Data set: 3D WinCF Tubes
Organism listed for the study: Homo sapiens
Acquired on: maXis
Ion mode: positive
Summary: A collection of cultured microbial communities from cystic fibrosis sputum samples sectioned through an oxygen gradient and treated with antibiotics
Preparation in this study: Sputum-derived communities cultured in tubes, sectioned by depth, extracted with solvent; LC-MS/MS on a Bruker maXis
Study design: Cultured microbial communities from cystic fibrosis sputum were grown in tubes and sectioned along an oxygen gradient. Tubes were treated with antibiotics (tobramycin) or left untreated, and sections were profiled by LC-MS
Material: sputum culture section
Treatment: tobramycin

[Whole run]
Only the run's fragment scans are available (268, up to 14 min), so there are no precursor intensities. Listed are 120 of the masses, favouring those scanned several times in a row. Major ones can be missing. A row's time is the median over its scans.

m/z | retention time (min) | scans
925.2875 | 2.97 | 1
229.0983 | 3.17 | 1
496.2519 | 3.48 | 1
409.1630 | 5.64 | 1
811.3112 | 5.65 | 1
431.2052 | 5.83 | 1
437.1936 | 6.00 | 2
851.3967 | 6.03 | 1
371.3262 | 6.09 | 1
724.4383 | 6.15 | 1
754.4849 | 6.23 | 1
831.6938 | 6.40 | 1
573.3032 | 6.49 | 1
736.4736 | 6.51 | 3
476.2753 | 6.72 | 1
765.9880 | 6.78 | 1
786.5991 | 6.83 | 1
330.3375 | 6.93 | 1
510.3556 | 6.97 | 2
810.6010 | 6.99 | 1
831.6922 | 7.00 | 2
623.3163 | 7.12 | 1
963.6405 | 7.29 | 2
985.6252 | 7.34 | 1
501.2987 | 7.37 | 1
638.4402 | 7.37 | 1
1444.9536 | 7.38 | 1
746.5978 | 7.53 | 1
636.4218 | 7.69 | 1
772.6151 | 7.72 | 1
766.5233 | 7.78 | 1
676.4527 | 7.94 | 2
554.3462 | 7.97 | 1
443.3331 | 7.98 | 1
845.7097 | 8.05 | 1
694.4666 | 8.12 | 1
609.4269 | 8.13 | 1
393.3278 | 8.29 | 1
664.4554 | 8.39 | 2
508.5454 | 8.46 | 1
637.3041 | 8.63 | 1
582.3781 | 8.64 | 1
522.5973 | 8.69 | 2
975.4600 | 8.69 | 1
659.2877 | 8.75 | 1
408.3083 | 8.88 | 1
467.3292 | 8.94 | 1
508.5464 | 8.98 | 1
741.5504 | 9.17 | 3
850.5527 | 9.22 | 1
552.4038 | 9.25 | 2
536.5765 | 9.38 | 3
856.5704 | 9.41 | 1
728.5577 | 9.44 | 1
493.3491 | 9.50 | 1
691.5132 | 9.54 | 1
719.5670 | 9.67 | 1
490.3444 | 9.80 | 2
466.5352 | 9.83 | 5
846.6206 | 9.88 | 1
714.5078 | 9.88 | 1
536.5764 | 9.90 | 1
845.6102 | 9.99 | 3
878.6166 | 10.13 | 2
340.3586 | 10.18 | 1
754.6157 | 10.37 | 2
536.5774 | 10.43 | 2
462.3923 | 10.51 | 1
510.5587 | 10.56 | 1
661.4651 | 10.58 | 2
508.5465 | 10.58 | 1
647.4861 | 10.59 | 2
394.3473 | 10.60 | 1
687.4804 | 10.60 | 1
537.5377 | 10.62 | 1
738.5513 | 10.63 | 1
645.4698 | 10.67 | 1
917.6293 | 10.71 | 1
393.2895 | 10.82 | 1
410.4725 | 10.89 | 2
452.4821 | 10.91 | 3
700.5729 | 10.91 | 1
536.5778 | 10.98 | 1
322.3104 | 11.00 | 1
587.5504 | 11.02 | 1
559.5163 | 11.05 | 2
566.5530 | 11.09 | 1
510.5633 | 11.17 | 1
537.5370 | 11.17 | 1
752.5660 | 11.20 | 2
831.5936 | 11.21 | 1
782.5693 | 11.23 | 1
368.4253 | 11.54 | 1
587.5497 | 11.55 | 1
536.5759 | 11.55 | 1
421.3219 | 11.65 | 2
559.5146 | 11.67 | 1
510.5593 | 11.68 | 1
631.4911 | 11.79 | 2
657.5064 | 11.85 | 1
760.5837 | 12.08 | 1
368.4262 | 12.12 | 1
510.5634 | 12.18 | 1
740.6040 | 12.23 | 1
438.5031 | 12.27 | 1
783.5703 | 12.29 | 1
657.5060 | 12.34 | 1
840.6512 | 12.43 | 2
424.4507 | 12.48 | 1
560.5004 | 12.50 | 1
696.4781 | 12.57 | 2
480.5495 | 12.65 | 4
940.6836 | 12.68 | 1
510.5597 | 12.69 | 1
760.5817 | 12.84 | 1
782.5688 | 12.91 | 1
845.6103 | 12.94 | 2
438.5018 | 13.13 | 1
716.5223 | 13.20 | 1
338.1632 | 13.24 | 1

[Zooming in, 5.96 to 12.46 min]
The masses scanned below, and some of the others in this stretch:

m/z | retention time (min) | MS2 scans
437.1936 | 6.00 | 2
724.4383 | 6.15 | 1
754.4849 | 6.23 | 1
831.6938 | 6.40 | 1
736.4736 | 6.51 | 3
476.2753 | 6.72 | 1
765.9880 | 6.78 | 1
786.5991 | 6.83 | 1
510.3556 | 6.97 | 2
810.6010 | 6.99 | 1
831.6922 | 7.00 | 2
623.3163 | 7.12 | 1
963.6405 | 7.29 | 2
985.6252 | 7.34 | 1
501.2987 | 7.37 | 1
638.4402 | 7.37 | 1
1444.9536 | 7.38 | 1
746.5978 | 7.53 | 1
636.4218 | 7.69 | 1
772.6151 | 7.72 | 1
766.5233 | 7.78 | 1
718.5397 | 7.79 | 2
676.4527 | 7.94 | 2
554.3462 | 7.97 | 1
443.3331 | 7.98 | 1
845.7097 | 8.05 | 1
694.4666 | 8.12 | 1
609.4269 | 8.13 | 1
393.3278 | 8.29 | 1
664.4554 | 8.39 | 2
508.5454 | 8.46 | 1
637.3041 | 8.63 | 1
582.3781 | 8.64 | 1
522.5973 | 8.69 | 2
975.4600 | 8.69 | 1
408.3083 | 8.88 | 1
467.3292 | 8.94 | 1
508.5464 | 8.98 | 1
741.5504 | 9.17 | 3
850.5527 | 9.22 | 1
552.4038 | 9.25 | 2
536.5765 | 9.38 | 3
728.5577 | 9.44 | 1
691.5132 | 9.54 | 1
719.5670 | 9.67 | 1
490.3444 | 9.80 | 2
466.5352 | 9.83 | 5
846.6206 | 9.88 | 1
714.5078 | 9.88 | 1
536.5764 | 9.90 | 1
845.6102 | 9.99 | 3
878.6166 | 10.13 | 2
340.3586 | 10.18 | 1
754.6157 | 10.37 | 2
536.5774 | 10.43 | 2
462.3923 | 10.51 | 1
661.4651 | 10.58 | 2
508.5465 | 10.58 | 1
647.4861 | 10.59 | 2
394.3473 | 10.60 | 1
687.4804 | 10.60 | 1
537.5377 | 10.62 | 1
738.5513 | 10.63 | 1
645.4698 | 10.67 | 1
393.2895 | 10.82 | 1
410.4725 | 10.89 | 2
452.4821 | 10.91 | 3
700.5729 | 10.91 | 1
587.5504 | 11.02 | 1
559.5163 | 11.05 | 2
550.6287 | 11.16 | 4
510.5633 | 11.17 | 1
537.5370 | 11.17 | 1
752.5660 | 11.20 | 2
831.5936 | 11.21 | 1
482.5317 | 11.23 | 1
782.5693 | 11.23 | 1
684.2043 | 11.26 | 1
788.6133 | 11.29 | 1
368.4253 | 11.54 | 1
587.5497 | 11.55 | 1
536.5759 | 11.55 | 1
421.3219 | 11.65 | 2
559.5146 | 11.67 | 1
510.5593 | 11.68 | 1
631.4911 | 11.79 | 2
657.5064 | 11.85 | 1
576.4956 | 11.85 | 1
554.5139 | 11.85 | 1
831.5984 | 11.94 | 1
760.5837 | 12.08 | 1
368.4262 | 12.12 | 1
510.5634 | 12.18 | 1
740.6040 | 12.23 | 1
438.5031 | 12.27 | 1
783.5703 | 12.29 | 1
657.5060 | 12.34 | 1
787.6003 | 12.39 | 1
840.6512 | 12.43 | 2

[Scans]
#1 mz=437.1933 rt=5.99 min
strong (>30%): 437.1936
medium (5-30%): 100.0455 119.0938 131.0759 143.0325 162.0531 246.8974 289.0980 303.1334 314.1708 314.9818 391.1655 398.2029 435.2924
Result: Tentative composition C24H30NaO6+. This scan alone may not settle the call.

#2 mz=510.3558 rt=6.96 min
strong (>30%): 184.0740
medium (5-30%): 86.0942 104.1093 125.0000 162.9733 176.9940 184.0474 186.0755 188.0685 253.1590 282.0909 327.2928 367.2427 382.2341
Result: A weak lead: LPC 17:0, C25H52NO7P, [M+H]+. Estimated probability 0.58.
Peak assignments: m/z 125.0000 C2H6O4P+; m/z 176.9940 C5H6O5P+; m/z 253.1590 C18H21O+; m/z 382.2341 C17H37NO6P+

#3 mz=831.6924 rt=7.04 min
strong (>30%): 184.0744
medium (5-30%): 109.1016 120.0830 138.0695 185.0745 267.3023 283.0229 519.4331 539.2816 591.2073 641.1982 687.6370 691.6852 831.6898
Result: A weak lead: SM 42:1;O3, C47H95N2O7P, [M+H]+. This scan alone may not settle the call. Estimated probability 0.69.
Peak assignments: m/z 109.1016 C8H13+; m/z 267.3023 C19H39+; m/z 831.6898 precursor

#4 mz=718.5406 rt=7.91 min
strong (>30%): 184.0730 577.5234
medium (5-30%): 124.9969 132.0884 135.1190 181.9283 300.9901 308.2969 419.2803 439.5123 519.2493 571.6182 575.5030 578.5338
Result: Tentative composition C39H77NO8P+.

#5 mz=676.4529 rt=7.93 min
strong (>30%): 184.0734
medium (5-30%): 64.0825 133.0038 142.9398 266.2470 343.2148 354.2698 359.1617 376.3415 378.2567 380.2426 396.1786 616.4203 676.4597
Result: Tentative composition C35H67NO9P+. Estimated probability 0.58.
Peak assignments: m/z 133.0038 C4H6O3P+; m/z 266.2470 C17H32NO+; m/z 376.3415 C21H46NO4+; m/z 380.2426 C21H34NO5+; m/z 396.1786 C16H31NO8P+; m/z 676.4597 precursor

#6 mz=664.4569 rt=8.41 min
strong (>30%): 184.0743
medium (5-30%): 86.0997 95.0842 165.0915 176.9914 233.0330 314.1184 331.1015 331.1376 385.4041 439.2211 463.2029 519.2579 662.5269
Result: Tentative composition C34H67NO9P+. This scan alone may not settle the call.

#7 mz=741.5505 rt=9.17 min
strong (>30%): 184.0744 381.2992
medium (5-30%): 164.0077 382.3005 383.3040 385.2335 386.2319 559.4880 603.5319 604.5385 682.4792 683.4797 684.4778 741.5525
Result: Tentative composition C41H78N2O7P+.
Peak assignments: m/z 604.5385 C35H75NO4P+; m/z 682.4792 C38H69NO7P+ loss of C3H9N; m/z 741.5525 precursor

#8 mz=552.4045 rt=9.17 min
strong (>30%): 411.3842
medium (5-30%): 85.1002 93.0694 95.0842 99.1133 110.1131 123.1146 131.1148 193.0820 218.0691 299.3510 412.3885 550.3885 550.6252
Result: Tentative composition C28H59NO7P+. Estimated probability 0.58. Class: Glycerophospholipids.
Peak assignments: m/z 85.1002 C6H13+; m/z 93.0694 C7H9+; m/z 95.0842 C7H11+; m/z 411.3842 C26H51O3+

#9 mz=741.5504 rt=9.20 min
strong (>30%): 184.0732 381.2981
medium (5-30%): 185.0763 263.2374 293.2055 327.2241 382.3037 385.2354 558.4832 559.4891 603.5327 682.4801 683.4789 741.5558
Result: A weak lead: SM 36:4;O3, C41H77N2O7P, [M+H]+. Estimated probability 0.58.
Peak assignments: m/z 263.2374 C18H31O+; m/z 381.2981 C23H41O4+; m/z 682.4801 C38H69NO7P+ loss of C3H9N; m/z 683.4789 C37H68N2O7P+ loss of C4H10; m/z 741.5558 precursor

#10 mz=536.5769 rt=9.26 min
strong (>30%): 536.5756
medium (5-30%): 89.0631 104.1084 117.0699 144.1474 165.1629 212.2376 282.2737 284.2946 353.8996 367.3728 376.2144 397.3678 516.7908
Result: Tentative composition C36H74NO+. This scan alone may not settle the call.

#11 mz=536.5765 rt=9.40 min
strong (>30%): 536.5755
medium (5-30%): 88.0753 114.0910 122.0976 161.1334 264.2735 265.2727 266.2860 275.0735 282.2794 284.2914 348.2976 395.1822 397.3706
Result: Fragments with one fitting formula: 88.0753 C4H10NO+.

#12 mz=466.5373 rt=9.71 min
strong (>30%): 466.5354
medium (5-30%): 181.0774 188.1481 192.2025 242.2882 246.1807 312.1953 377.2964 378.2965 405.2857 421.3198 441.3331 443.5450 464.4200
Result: Tentative composition C32H68N+. This scan alone may not settle the call.

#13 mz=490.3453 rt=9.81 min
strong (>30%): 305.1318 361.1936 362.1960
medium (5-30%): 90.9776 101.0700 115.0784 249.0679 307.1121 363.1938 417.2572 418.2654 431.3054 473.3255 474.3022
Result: Tentative composition C31H44N3O2+. This scan alone may not settle the call.

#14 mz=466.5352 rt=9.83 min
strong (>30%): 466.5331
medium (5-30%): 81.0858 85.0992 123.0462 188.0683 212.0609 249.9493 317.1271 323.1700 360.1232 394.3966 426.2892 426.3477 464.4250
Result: Tentative composition C32H68N+.

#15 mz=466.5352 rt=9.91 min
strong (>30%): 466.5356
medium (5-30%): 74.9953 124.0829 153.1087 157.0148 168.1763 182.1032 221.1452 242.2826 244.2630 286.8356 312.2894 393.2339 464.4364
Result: Tentative composition C32H68N+. This scan alone may not settle the call.

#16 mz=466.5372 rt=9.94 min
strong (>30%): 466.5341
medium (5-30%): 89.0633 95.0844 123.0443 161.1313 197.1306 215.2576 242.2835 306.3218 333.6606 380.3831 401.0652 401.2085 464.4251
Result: Tentative composition C32H68N+. This scan alone may not settle the call.

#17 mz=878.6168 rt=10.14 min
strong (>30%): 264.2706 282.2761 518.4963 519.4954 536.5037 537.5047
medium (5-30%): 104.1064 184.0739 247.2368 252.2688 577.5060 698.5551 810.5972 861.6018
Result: Mass differences fit C6H12O6 to 698.5551. Fragments with one fitting formula: 104.1064 C5H14NO+.

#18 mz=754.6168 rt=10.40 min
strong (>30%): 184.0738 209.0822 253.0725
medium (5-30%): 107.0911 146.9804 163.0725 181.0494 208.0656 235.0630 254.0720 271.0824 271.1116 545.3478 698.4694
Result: No annotation.

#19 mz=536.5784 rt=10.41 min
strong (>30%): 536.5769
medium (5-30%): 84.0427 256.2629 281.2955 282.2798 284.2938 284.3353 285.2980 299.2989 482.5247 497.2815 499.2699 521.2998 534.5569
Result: Tentative composition C36H74NO+. This scan alone may not settle the call.

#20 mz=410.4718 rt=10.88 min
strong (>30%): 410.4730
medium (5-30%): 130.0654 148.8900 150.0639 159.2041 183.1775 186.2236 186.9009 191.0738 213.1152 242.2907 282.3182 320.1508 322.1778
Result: Tentative composition C28H60N+.

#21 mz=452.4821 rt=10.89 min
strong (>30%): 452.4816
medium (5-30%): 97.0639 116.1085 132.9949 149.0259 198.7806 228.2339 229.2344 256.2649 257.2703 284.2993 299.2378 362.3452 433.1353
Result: Tentative composition C30H62NO+. This scan alone may not settle the call.

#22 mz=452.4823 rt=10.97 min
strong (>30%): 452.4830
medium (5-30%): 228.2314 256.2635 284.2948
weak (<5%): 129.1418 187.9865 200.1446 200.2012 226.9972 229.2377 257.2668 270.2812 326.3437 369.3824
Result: Tentative composition C30H62NO+.

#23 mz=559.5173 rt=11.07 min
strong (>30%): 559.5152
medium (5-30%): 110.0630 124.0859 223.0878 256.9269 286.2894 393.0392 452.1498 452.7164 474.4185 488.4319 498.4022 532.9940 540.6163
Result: Tentative composition C34H68N2NaO2+. This ion alone may not settle the call.

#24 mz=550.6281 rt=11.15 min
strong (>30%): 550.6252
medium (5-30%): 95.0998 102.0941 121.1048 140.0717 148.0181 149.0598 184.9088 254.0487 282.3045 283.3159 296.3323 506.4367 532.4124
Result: Tentative composition C38H80N+. Some main peaks are unassigned, so the spectrum may be mixed.

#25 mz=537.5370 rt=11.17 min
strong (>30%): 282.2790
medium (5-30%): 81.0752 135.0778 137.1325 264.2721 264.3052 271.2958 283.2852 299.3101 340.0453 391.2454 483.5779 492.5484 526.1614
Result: Tentative composition C34H69N2O2+. This scan alone may not settle the call.

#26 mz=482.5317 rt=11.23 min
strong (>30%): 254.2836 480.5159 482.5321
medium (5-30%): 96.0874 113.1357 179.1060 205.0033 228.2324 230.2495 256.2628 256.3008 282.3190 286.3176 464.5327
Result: Ion formula C32H68NO+; adduct and structure open. This scan alone may not settle the call.

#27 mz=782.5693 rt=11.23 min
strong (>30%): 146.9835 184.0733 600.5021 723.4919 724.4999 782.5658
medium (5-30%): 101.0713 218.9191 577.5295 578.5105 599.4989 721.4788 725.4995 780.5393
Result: Probably PC 36:4, C44H80NO8P, as [M+H]+. Estimated probability 0.75.
Peak assignments: m/z 146.9835 C4H4O4P+; m/z 578.5105 C36H68NO4+; m/z 599.4989 C39H67O4+; m/z 723.4919 C41H72O8P+ loss of C3H9N; m/z 782.5658 precursor

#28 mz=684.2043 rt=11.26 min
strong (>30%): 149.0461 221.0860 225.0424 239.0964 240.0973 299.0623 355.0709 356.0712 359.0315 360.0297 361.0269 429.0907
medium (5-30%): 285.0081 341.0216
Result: Reads as siloxane background ion. Estimated probability 0.95.

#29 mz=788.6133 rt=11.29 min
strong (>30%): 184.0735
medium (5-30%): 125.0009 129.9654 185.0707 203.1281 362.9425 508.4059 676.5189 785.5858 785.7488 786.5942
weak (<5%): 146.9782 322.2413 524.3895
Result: Ion C44H87NO8P+, likely [M+H]+ of C44H86NO8P; structure open. Estimated probability 0.93. Class: Glycerophospholipids.
Peak assignments: m/z 203.1281 C10H19O4+

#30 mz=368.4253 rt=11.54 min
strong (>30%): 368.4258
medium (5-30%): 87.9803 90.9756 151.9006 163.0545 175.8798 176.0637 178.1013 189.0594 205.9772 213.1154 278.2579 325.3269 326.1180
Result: Tentative composition C25H54N+. This scan alone may not settle the call. Some main peaks are unassigned, so the spectrum may be mixed.

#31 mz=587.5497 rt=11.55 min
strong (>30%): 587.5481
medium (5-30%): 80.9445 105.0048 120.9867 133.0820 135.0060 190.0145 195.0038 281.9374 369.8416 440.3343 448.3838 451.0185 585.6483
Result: Ion formula C36H72N2NaO2+; adduct and structure open. This ion alone may not settle the call.

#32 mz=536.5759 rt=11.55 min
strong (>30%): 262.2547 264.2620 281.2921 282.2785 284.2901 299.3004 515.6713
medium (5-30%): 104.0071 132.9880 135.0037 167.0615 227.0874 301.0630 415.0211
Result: Tentative composition C36H74NO+.

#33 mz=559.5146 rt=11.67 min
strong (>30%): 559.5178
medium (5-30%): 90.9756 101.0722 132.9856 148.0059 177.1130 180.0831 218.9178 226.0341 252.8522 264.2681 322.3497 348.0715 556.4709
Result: Tentative composition C34H68N2NaO2+. This ion alone may not settle the call. Some main peaks are unassigned, so the spectrum may be mixed.

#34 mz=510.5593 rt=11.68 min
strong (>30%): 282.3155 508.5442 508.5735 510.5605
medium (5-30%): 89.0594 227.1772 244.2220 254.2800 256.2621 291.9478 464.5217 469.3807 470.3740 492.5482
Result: Tentative composition C34H72NO+.

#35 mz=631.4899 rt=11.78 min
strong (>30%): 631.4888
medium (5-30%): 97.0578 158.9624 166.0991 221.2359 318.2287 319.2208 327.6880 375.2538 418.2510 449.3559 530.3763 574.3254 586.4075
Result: Tentative composition C39H67O6+. This scan alone may not settle the call.

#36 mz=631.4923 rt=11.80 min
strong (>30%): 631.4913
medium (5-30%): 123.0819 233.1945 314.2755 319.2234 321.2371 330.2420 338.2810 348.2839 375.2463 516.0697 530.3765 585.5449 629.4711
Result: Tentative composition C39H67O6+. This scan alone may not settle the call.

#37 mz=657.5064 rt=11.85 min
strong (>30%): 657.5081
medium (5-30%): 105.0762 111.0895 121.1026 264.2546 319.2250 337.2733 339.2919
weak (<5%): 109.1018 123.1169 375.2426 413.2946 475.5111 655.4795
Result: Tentative composition C39H70NaO6+. This ion alone may not settle the call.

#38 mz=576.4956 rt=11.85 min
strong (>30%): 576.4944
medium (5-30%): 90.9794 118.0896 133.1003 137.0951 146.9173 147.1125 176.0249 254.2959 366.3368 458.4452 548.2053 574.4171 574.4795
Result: Tentative composition C34H67NNaO4+. This ion alone may not settle the call.

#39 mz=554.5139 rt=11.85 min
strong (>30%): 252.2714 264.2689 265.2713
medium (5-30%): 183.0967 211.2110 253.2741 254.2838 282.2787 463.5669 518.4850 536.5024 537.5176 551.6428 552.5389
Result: Probably Cer 34:1;O3, C34H67NO4, as [M+H]+. Estimated probability 0.75.
Peak assignments: m/z 254.2838 C17H36N+; m/z 264.2689 C18H34N+; m/z 282.2787 C18H36NO+; m/z 536.5024 C34H66NO3+ loss of H2O

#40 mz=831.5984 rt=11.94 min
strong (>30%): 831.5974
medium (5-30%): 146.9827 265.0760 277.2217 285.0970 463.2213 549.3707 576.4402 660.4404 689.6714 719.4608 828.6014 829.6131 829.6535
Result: Tentative composition C48H84N2O7P+. This ion alone may not settle the call. Estimated probability 0.50.
Peak assignments: m/z 146.9827 C4H4O4P+; m/z 463.2213 C25H36O6P+; m/z 549.3707 C32H54O5P+; m/z 660.4404 C38H63NO6P+; m/z 831.5974 precursor

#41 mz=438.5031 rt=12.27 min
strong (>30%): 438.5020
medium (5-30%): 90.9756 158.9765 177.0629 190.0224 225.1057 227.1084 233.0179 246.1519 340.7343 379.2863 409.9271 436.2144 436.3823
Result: Tentative composition C30H64N+.

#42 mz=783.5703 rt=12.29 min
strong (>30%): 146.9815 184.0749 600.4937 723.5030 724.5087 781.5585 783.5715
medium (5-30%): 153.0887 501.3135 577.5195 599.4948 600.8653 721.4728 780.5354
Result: Tentative composition C44H81NO8P+. What was isolated is the M+1 isotope of that ion.

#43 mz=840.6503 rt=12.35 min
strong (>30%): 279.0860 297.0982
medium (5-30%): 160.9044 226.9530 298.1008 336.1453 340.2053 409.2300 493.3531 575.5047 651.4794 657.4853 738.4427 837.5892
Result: Tentative composition C48H90NO10+. This scan alone may not settle the call. Estimated probability 0.70.
Peak assignments: m/z 279.0860 C14H15O6+; m/z 336.1453 C17H22NO6+; m/z 340.2053 C25H26N+; m/z 493.3531 C29H49O6+; m/z 575.5047 C37H67O4+; m/z 651.4794 C38H67O8+

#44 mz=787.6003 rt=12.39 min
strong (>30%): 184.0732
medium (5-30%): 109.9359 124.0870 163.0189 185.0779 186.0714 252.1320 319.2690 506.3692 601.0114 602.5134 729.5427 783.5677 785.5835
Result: Tentative composition C43H84N2O8P+. This scan alone may not settle the call. Estimated probability 0.68.
Peak assignments: m/z 602.5134 C38H68NO4+; m/z 729.5427 C41H78O8P+ loss of C2H6N2

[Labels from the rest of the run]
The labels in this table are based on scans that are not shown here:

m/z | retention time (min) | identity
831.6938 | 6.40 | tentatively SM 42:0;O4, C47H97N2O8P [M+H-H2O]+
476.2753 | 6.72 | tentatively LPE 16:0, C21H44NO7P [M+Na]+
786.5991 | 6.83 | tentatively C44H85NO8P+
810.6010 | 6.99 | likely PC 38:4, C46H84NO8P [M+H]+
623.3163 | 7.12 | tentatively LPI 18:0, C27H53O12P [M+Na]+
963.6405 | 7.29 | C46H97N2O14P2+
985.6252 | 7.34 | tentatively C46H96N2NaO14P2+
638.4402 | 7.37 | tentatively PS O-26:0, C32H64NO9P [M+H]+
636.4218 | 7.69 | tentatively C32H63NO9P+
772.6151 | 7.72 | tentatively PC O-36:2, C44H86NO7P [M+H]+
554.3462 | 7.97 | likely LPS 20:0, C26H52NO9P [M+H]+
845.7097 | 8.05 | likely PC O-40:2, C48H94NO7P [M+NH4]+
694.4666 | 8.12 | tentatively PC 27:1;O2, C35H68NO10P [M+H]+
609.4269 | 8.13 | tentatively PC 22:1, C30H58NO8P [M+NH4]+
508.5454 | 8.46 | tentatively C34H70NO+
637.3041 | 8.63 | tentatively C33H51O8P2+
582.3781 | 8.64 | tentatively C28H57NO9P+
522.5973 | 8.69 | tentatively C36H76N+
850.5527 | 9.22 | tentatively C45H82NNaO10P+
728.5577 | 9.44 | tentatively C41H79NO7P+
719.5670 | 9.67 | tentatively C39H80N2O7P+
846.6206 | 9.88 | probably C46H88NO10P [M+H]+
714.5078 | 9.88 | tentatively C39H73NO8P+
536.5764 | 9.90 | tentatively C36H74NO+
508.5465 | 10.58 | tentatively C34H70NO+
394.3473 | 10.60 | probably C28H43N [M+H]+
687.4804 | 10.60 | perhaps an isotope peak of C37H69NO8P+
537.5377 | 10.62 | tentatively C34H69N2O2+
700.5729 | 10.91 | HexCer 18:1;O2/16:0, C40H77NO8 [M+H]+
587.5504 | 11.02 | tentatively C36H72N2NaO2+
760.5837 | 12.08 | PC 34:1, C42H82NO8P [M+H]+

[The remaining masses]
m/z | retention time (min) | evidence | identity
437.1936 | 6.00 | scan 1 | tentatively C24H30NaO6+
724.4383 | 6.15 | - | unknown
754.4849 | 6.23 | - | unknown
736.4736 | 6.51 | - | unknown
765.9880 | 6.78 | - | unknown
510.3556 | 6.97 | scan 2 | tentatively LPC 17:0, C25H52NO7P [M+H]+
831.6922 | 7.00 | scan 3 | tentatively SM 42:1;O3, C47H95N2O7P [M+H]+
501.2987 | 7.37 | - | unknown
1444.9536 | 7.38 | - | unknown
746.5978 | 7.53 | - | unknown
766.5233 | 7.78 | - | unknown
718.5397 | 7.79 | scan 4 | tentatively C39H77NO8P+
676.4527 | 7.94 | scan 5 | tentatively C35H67NO9P+
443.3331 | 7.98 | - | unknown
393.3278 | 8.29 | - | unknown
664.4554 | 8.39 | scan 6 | tentatively C34H67NO9P+
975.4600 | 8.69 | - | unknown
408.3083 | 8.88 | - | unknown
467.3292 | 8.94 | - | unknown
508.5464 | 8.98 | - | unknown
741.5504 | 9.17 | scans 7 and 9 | tentatively SM 36:4;O3, C41H77N2O7P [M+H]+
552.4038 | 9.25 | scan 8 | tentatively C28H59NO7P+
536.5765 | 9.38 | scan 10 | tentatively C36H74NO+
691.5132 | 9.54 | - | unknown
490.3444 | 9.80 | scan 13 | tentatively C31H44N3O2+
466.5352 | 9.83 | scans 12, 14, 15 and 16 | tentatively C32H68N+
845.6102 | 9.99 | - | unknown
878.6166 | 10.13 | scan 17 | unknown
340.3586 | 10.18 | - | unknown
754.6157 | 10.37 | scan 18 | unknown
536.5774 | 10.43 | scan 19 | tentatively C36H74NO+
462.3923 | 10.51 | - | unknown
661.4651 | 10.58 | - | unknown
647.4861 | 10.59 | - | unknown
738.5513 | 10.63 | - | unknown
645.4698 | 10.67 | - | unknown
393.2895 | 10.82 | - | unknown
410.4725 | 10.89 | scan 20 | tentatively C28H60N+
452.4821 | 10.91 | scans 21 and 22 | tentatively C30H62NO+
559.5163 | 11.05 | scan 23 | tentatively C34H68N2NaO2+
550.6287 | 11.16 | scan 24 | tentatively C38H80N+ (the spectrum may be mixed)
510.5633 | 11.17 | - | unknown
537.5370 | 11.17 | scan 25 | tentatively C34H69N2O2+
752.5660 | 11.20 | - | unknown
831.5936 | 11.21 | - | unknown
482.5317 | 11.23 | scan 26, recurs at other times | probably C32H68NO+ (perhaps background, or a peak's tail)
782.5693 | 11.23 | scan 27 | likely PC 36:4, C44H80NO8P [M+H]+
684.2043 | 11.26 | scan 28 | probably a siloxane background ion
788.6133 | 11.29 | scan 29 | probably C44H86NO8P [M+H]+
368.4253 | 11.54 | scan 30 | tentatively C25H54N+ (the spectrum may be mixed)
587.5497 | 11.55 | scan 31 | probably C36H72N2NaO2+
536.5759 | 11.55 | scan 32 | tentatively C36H74NO+
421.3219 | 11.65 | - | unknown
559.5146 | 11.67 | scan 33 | tentatively C34H68N2NaO2+ (the spectrum may be mixed)
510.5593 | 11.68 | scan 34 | tentatively C34H72NO+
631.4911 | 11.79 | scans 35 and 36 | tentatively C39H67O6+
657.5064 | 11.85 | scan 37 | tentatively C39H70NaO6+
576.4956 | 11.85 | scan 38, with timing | probably [M+Na]+ of the molecule that gives 554.5139 (likely Cer 34:1;O3)
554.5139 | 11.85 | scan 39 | likely Cer 34:1;O3, C34H67NO4 [M+H]+
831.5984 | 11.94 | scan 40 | tentatively C48H84N2O7P+
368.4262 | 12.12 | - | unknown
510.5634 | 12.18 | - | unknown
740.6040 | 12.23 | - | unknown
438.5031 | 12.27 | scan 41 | tentatively C30H64N+
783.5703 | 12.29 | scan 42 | perhaps an isotope peak of C44H81NO8P+
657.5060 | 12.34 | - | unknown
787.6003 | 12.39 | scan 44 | tentatively C43H84N2O8P+
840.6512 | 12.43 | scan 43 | tentatively C48H90NO10+

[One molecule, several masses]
- At 11.85 min, 2 masses probably come from one molecule, likely Cer 34:1;O3 (C34H67NO4): 554.5139 [M+H]+ and 576.4956 [M+Na]+.